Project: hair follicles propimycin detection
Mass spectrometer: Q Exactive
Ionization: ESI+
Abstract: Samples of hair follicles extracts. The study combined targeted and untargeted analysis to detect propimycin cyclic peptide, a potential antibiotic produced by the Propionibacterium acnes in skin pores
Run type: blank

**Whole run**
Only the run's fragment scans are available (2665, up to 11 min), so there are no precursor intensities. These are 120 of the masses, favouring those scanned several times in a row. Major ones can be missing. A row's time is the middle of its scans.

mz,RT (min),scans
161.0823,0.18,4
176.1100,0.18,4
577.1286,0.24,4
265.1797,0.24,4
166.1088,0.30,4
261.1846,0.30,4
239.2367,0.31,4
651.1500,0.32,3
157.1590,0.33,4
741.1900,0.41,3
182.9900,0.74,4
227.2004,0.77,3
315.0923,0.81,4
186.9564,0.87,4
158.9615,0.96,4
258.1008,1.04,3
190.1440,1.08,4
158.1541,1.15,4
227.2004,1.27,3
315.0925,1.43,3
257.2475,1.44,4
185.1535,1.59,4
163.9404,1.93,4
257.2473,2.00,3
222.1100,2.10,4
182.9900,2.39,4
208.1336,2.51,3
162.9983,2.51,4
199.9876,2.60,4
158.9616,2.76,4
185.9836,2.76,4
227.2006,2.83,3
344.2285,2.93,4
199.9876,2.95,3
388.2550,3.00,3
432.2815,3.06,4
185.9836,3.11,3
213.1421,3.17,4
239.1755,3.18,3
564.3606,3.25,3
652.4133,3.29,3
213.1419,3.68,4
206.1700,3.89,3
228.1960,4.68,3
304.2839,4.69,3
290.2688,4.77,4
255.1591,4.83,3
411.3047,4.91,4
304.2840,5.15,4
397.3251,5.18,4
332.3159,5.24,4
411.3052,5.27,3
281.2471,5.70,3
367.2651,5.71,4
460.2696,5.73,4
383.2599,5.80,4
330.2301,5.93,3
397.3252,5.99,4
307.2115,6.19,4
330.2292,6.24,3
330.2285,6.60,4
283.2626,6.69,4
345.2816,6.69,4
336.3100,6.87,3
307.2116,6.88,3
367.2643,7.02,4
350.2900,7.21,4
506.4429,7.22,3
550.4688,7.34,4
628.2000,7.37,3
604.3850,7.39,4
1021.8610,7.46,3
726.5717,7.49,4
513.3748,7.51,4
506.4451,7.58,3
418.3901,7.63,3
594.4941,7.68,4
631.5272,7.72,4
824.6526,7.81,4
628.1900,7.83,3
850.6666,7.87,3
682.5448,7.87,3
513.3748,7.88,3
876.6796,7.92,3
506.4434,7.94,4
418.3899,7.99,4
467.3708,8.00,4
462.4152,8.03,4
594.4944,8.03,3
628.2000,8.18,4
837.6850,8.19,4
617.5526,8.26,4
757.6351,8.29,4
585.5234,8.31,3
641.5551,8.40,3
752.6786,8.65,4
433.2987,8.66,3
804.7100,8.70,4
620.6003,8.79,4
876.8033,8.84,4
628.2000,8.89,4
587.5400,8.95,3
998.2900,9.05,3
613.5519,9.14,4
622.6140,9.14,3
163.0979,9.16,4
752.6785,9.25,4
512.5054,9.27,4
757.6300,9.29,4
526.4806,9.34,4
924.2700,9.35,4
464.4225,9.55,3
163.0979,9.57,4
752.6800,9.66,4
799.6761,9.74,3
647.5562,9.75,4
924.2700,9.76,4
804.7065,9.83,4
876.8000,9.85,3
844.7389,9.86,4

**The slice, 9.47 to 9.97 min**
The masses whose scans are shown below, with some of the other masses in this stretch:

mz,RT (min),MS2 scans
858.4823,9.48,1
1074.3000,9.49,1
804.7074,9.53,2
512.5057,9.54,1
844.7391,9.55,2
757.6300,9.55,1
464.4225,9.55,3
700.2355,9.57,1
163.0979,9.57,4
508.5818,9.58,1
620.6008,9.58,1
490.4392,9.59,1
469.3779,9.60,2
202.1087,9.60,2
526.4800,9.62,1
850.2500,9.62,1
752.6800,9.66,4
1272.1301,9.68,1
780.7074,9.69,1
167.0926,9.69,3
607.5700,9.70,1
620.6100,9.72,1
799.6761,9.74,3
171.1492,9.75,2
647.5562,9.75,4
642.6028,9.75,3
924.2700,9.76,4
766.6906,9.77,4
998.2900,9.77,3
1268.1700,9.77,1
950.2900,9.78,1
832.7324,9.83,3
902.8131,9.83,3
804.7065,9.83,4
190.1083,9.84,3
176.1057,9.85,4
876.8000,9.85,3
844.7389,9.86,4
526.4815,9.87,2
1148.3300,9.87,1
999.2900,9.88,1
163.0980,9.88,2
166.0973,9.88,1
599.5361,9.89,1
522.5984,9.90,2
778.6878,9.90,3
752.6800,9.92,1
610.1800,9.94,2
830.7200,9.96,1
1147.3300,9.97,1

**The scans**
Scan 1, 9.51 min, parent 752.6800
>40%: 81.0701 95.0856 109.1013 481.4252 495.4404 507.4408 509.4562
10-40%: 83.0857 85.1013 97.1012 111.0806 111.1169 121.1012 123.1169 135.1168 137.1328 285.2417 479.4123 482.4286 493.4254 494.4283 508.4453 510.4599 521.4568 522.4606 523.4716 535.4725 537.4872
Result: [M+NH4]+ of TG 43:1, C46H86O6 (rule-based lipid annotation).
Peaks:
- 81.0701 C6H9+
- 83.0857 C6H11+
- 85.1013 C6H13+
- 95.0856 C7H11+
- 97.1012 C7H13+
- 109.1013 C8H13+
- 111.0806 C7H11O+
- 111.1169 C8H15+
- 121.1012 C9H13+
- 123.1169 C9H15+
- 135.1168 C10H15+
- 137.1328 C10H17+
- 285.2417 C17H33O3+
- 479.4123 C30H55O4+
- 481.4252 C30H57O4+
- 493.4254 C31H57O4+
- 495.4404 C31H59O4+
- 507.4408 C32H59O4+
- 509.4562 C32H61O4+
- 521.4568 C33H61O4+
- 523.4716 C33H63O4+
- 535.4725 C34H63O4+
- 537.4872 C34H65O4+

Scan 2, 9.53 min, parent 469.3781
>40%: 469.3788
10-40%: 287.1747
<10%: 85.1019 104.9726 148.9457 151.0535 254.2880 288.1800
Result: C26H55NaO3P+; most likely C26H55O3P as [M+Na]+. No structure assigned.
Ranked candidates for C26H55O3P [M+Na]+:
- ditridecyl hydrogen phosphite, CCCCCCCCCCCCCOP(O)OCCCCCCCCCCCCC (0.33)
- bis(11-methyldodecyl) hydrogen phosphite, CC(C)CCCCCCCCCCOP(O)OCCCCCCCCCCC(C)C (0.11)
- something else (0.56)
Peaks:
- 85.1019 C6H13+
- 287.1747 C13H29NaO3P+
- 469.3788 precursor

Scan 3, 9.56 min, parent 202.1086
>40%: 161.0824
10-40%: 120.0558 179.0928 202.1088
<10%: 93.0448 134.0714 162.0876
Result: Ion formula C10H12N5+; adduct and structure open.
Peaks:
- 93.0448 C5H5N2+
- 120.0558 C6H6N3+ loss of C4H6N2
- 134.0714 C7H8N3+ loss of C3H4N2
- 161.0824 C8H9N4+ loss of C2H3N
- 202.1088 precursor

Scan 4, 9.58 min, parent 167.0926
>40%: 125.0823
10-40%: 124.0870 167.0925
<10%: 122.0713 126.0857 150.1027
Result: C7H11N4O+; most likely C7H10N4O as [M+H]+. No structure assigned. Likely class: Organonitrogen compounds.
Ranked candidates for C7H10N4O [M+H]+:
- CC(=O)Nc1nc(C)nc(C)n1 (in silico) (0.06)
- CC(=O)Nc1nnc(C)c(C)n1 (in silico) (0.05)
- N-[6-(methylamino)pyrimidin-4-yl]acetamide, CNc1cc(NC(C)=O)ncn1 (0.04)
- something else (0.85)
Peaks:
- 122.0713 C6H8N3+ loss of CH3NO
- 124.0870 C6H10N3+ loss of HNCO
- 125.0823 C5H9N4+ loss of C2H2O
- 167.0925 precursor

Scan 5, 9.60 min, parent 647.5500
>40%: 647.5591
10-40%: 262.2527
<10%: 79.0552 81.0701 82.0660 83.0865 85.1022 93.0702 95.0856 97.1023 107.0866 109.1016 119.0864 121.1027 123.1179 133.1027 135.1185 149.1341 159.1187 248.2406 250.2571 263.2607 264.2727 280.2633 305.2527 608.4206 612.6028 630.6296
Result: Fragments with one fitting formula: 149.1341 C11H17+, 135.1185 C10H15+, 123.1179 C9H15+, 121.1027 C9H13+, 109.1016 C8H13+, 107.0866 C8H11+, 97.1023 C7H13+, 93.0702 C7H9+, 85.1022 C6H13+, 83.0865 C6H11+, 79.0552 C6H7+. No confident formula. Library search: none.

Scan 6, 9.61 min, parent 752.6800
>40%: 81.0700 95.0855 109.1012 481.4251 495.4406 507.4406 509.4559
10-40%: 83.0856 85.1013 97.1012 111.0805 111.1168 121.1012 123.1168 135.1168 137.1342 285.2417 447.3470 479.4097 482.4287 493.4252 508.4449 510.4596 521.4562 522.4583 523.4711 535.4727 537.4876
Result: Lipid: TG 43:1 (C46H86O6, [M+NH4]+).
Peaks:
- 81.0700 C6H9+
- 83.0856 C6H11+
- 85.1013 C6H13+
- 95.0855 C7H11+
- 97.1012 C7H13+
- 109.1012 C8H13+
- 111.0805 C7H11O+
- 111.1168 C8H15+
- 121.1012 C9H13+
- 123.1168 C9H15+
- 135.1168 C10H15+
- 137.1342 C10H17+
- 285.2417 C17H33O3+
- 479.4097 C30H55O4+
- 481.4251 C30H57O4+
- 493.4252 C31H57O4+
- 495.4406 C31H59O4+
- 507.4406 C32H59O4+
- 509.4559 C32H61O4+
- 521.4562 C33H61O4+
- 523.4711 C33H63O4+
- 535.4727 C34H63O4+
- 537.4876 C34H65O4+

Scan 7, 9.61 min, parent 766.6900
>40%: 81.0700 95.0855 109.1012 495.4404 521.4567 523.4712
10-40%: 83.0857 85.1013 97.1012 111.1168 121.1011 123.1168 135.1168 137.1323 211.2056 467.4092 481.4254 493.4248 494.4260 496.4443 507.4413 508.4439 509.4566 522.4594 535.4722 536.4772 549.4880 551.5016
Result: Lipid: TG 44:1 (C47H88O6, [M+NH4]+).
Peaks:
- 81.0700 C6H9+
- 83.0857 C6H11+
- 85.1013 C6H13+
- 95.0855 C7H11+
- 97.1012 C7H13+
- 109.1012 C8H13+
- 111.1168 C8H15+
- 121.1011 C9H13+
- 123.1168 C9H15+
- 135.1168 C10H15+
- 137.1323 C10H17+
- 211.2056 C14H27O+
- 467.4092 C29H55O4+
- 481.4254 C30H57O4+
- 493.4248 C31H57O4+
- 495.4404 C31H59O4+
- 507.4413 C32H59O4+
- 509.4566 C32H61O4+
- 521.4567 C33H61O4+
- 523.4712 C33H63O4+
- 535.4722 C34H63O4+
- 549.4880 C35H65O4+
- 551.5016 C35H67O4+

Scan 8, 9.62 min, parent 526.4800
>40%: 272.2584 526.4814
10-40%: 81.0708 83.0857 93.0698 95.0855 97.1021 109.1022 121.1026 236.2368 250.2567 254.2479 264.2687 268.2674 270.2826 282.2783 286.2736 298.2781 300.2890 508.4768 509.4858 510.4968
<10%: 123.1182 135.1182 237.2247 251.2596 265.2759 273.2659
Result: Fragments with one fitting formula: 135.1182 C10H15+, 123.1182 C9H15+, 121.1026 C9H13+, 109.1022 C8H13+, 97.1021 C7H13+, 83.0857 C6H11+, 81.0708 C6H9+. Tentative formulas, best first: C32H64NO4+, score 0.42. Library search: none.

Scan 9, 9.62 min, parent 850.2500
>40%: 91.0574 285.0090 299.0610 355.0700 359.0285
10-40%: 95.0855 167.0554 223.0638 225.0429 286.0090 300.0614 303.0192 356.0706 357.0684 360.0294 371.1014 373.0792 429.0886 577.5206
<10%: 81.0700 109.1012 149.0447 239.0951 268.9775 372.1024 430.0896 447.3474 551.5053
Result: Reads as siloxane background ion.

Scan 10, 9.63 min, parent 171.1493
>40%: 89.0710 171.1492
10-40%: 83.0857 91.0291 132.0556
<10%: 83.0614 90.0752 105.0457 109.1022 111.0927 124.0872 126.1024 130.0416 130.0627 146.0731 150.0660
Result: C9H19N2O+; most likely C9H18N2O as [M+H]+. No structure assigned.
Ranked candidates for C9H18N2O [M+H]+:
- 3-Cyclohexyl-1,1-dimethylurea, CN(C)C(=O)NC1CCCCC1 (0.14)
- something else (0.86)
Peaks:
- 83.0614 C4H7N2+ loss of C5H12O
- 83.0857 C6H11+ loss of C3H8N2O
- 89.0710 C3H9N2O+ loss of C6H10
- 109.1022 C8H13+ loss of CH6N2O
- 111.0927 C6H11N2+ loss of C3H8O
- 171.1492 precursor

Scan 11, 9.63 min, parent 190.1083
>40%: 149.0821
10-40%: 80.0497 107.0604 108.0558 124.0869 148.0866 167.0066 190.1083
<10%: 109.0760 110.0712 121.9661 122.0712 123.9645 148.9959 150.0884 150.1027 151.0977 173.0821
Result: Ion formula C9H12N5+; adduct and structure open.
Peaks:
- 80.0497 C5H6N+
- 107.0604 C6H7N2+ loss of C3H5N3
- 108.0558 C5H6N3+ loss of C4H6N2
- 109.0760 C6H9N2+ loss of C3H3N3
- 110.0712 C5H8N3+ loss of C4H4N2
- 122.0712 C6H8N3+ loss of C3H4N2
- 124.0869 C6H10N3+ loss of C3H2N2
- 148.0866 C8H10N3+ loss of CH2N2
- 149.0821 C7H9N4+ loss of C2H3N
- 150.1027 C8H12N3+ loss of CN2
- 151.0977 C7H11N4+ loss of C2HN
- 173.0821 C9H9N4+ loss of NH3
- 190.1083 precursor

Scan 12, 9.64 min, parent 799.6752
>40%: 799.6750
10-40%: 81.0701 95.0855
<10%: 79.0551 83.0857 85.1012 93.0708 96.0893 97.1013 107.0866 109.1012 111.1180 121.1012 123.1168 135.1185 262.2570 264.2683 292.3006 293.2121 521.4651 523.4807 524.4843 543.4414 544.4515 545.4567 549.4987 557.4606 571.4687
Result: Fragments with one fitting formula: 135.1185 C10H15+, 111.1180 C8H15+, 107.0866 C8H11+, 97.1013 C7H13+, 93.0708 C7H9+, 85.1012 C6H13+, 83.0857 C6H11+, 79.0551 C6H7+. No confident formula. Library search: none.

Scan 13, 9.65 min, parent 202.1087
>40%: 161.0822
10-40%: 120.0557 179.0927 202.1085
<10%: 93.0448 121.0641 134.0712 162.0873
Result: Ion formula C10H12N5+; adduct and structure open. May be an in-source fragment.
Peaks:
- 93.0448 C5H5N2+
- 120.0557 C6H6N3+ loss of C4H6N2
- 134.0712 C7H8N3+ loss of C3H4N2
- 161.0822 C8H9N4+ loss of C2H3N
- 202.1085 precursor

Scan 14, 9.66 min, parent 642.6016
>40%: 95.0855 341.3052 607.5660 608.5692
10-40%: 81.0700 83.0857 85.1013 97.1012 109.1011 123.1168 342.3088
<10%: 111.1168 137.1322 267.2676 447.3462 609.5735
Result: Lipid: DG 18:0_18:0 (C39H76O5, [M+NH4]+).
Peaks:
- 81.0700 C6H9+
- 83.0857 C6H11+
- 85.1013 C6H13+
- 95.0855 C7H11+
- 97.1012 C7H13+
- 109.1011 C8H13+
- 111.1168 C8H15+
- 123.1168 C9H15+
- 137.1322 C10H17+
- 267.2676 C18H35O+
- 341.3052 C21H41O3+
- 607.5660 C39H75O4+ loss of H2O + NH3

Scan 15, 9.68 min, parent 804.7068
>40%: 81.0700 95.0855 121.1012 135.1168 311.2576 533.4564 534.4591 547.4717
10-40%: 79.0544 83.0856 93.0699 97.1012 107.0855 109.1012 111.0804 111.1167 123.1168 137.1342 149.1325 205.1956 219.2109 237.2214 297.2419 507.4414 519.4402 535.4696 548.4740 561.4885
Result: Level 3: TG 47:3 | C50H90O6 | [M+NH4]+. Only the total of carbons and double bonds is known.
Peaks:
- 79.0544 C6H7+
- 81.0700 C6H9+
- 83.0856 C6H11+
- 93.0699 C7H9+
- 95.0855 C7H11+
- 97.1012 C7H13+
- 107.0855 C8H11+
- 109.1012 C8H13+
- 111.0804 C7H11O+
- 111.1167 C8H15+
- 121.1012 C9H13+
- 123.1168 C9H15+
- 135.1168 C10H15+
- 137.1342 C10H17+
- 149.1325 C11H17+
- 205.1956 C15H25+
- 219.2109 C16H27+
- 237.2214 C16H29O+
- 297.2419 C18H33O3+
- 311.2576 C19H35O3+
- 507.4414 C32H59O4+
- 519.4402 C33H59O4+
- 533.4564 C34H61O4+
- 535.4696 C34H63O4+
- 547.4717 C35H63O4+
- 561.4885 C36H65O4+

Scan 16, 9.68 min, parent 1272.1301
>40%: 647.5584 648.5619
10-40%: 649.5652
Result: Comes out with scan 14, and together they fit one molecule, C39H76O5, as [M+NH4]+ there and [2M+Na]+ here. The ion is then C78H152NaO10+.

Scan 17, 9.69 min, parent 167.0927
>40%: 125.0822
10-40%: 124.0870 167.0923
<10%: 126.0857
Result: C7H11N4O+; most likely C7H10N4O as [M+H]+. No structure assigned. Likely class: Organonitrogen compounds.
Ranked candidates for C7H10N4O [M+H]+:
- CC(=O)Nc1nc(C)nc(C)n1 (in silico) (0.06)
- CC(=O)Nc1nnc(C)c(C)n1 (in silico) (0.05)
- N-[6-(methylamino)pyrimidin-4-yl]acetamide, CNc1cc(NC(C)=O)ncn1 (0.04)
- something else (0.85)
Peaks:
- 124.0870 C6H10N3+ loss of HNCO
- 125.0822 C5H9N4+ loss of C2H2O
- 167.0923 precursor

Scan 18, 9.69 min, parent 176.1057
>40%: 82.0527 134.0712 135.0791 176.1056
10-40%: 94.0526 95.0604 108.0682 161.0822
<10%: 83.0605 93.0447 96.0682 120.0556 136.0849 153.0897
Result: Ion formula C9H15NNaO+; adduct and structure open. This ion alone may not settle the call.

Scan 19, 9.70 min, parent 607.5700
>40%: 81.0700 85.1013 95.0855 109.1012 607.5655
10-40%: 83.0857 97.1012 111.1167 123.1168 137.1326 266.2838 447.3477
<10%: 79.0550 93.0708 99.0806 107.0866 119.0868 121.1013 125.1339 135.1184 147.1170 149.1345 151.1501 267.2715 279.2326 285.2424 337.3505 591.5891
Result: Comes out with scan 14, and the two masses fit one molecule, C39H76O5, as [M+NH4]+ there and [M+H-H2O]+ here. So this ion is probably C39H75O4+.
Peaks:
- 79.0550 C6H7+
- 81.0700 C6H9+
- 83.0857 C6H11+
- 85.1013 C6H13+
- 93.0708 C7H9+
- 95.0855 C7H11+
- 97.1012 C7H13+
- 99.0806 C6H11O+
- 107.0866 C8H11+
- 109.1012 C8H13+
- 111.1167 C8H15+
- 119.0868 C9H11+
- 121.1013 C9H13+
- 123.1168 C9H15+
- 125.1339 C9H17+
- 135.1184 C10H15+
- 137.1326 C10H17+
- 147.1170 C11H15+
- 279.2326 C18H31O2+
- 285.2424 C17H33O3+
- 607.5655 precursor

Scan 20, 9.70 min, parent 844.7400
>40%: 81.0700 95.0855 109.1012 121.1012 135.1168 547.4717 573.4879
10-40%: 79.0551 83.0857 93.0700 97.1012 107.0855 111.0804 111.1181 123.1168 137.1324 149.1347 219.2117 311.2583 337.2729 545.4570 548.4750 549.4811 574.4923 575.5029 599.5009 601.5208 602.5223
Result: triacylglycerol; TG 50:4; C53H94O6; [M+NH4]+.
Peaks:
- 79.0551 C6H7+
- 81.0700 C6H9+
- 83.0857 C6H11+
- 93.0700 C7H9+
- 95.0855 C7H11+
- 97.1012 C7H13+
- 107.0855 C8H11+
- 109.1012 C8H13+
- 111.0804 C7H11O+
- 111.1181 C8H15+
- 121.1012 C9H13+
- 123.1168 C9H15+
- 135.1168 C10H15+
- 137.1324 C10H17+
- 219.2117 C16H27+
- 311.2583 C19H35O3+
- 337.2729 C21H37O3+
- 545.4570 C35H61O4+
- 547.4717 C35H63O4+
- 573.4879 C37H65O4+
- 575.5029 C37H67O4+
- 599.5009 C39H67O4+
- 601.5208 C39H69O4+

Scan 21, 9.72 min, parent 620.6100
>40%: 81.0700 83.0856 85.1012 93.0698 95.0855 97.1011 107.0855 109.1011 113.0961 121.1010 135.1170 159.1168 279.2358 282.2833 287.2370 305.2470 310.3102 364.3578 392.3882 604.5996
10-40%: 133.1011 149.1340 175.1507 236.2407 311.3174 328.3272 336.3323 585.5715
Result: Neutral losses: H2O + NH3 to 585.5715. Fragments with one fitting formula: 149.1340 C11H17+, 97.1011 C7H13+, 85.1012 C6H13+, 83.0856 C6H11+. No confident formula. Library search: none.

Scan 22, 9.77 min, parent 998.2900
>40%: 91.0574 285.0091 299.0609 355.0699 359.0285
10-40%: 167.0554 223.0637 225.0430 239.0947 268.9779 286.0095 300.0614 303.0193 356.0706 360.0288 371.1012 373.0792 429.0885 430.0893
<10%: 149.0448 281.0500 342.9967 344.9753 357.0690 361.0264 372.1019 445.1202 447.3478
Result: Reads as siloxane background ion.

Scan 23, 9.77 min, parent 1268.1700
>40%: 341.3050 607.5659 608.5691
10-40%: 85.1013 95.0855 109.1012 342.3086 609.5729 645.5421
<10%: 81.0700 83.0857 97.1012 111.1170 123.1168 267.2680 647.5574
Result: Fragments with one fitting formula: 97.1012 C7H13+, 85.1013 C6H13+, 83.0857 C6H11+. No confident formula. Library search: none.

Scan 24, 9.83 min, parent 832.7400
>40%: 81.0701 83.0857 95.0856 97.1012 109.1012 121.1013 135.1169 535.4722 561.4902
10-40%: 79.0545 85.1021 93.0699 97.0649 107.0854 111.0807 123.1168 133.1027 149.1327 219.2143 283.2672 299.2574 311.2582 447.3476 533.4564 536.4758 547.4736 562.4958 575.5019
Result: Lipid: TG 49:3 (C52H94O6, [M+NH4]+). Sum composition; the individual chains are not resolved.
Peaks:
- 79.0545 C6H7+
- 81.0701 C6H9+
- 83.0857 C6H11+
- 85.1021 C6H13+
- 93.0699 C7H9+
- 95.0856 C7H11+
- 97.0649 C6H9O+
- 97.1012 C7H13+
- 107.0854 C8H11+
- 109.1012 C8H13+
- 111.0807 C7H11O+
- 121.1013 C9H13+
- 123.1168 C9H15+
- 133.1027 C10H13+
- 135.1169 C10H15+
- 149.1327 C11H17+
- 299.2574 C18H35O3+
- 311.2582 C19H35O3+
- 447.3476 C28H47O4+
- 533.4564 C34H61O4+
- 535.4722 C34H63O4+
- 547.4736 C35H63O4+
- 561.4902 C36H65O4+
- 575.5019 C37H67O4+

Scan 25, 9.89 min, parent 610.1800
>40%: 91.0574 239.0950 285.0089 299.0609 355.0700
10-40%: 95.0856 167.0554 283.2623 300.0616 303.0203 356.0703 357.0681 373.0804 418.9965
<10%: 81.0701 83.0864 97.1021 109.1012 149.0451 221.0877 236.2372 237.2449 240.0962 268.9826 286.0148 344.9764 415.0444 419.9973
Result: Reads as siloxane background ion.

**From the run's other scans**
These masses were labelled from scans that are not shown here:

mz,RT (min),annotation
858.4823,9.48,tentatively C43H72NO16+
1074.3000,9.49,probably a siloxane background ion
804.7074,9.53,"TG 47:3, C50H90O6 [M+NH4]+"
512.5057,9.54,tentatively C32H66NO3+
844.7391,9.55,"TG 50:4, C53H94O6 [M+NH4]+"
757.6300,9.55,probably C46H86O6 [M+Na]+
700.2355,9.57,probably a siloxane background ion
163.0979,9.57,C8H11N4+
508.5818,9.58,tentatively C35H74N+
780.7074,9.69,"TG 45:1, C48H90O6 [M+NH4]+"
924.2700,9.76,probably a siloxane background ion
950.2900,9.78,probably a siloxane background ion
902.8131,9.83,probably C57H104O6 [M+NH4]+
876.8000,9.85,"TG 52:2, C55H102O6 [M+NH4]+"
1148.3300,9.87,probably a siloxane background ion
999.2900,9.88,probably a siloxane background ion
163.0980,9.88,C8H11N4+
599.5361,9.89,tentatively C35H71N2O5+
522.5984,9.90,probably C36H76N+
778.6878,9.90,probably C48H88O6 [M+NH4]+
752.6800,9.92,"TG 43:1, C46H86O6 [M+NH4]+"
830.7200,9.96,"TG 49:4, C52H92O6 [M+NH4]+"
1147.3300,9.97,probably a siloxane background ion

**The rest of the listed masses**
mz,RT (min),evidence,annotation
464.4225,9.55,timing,probably [M+NH4]+ of the molecule that gives 469.3779 (C26H55O3P)
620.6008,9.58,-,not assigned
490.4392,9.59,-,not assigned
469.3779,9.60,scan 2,probably C26H55O3P [M+Na]+
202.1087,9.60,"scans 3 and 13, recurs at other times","C10H12N5+ (perhaps background, or a peak's tail)"
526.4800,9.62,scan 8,not assigned
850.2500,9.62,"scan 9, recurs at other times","probably a siloxane background ion (perhaps background, or a peak's tail)"
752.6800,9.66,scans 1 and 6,"TG 43:1, C46H86O6 [M+NH4]+"
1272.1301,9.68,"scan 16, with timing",probably [2M+Na]+ of the molecule that gives 642.6028 (DG 18:0_18:0)
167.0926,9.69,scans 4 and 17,probably C7H10N4O [M+H]+
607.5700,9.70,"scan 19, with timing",probably [M+H-H2O]+ of the molecule that gives 642.6028 (DG 18:0_18:0)
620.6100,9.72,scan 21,not assigned
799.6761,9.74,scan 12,not assigned
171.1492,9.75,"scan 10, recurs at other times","probably C9H18N2O [M+H]+ (perhaps background, or a peak's tail)"
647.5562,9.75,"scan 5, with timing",probably [M+Na]+ of the molecule that gives 642.6028 (DG 18:0_18:0)
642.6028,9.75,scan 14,"DG 18:0_18:0, C39H76O5 [M+NH4]+"
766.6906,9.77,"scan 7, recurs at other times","TG 44:1, C47H88O6 [M+NH4]+ (perhaps background, or a peak's tail)"
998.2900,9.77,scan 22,probably a siloxane background ion
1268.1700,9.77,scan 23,not assigned
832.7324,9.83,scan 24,"TG 49:3, C52H94O6 [M+NH4]+"
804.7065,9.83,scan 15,"TG 47:3, C50H90O6 [M+NH4]+"
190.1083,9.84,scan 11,C9H12N5+
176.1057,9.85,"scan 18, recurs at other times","probably C9H15NNaO+ (perhaps background, or a peak's tail)"
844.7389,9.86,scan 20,"TG 50:4, C53H94O6 [M+NH4]+"
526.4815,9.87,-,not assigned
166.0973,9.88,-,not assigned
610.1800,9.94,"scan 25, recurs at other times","probably a siloxane background ion (perhaps background, or a peak's tail)"

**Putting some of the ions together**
- At 9.60 min, 2 masses probably come from one molecule, C26H55O3P: 469.3779 [M+Na]+ and 464.4225 [M+NH4]+.
- At 9.75 min, 4 masses probably come from one molecule, DG 18:0_18:0 (C39H76O5): 642.6028 [M+NH4]+, 647.5562 [M+Na]+, 607.5700 [M+H-H2O]+ and 1272.1301 [2M+Na]+.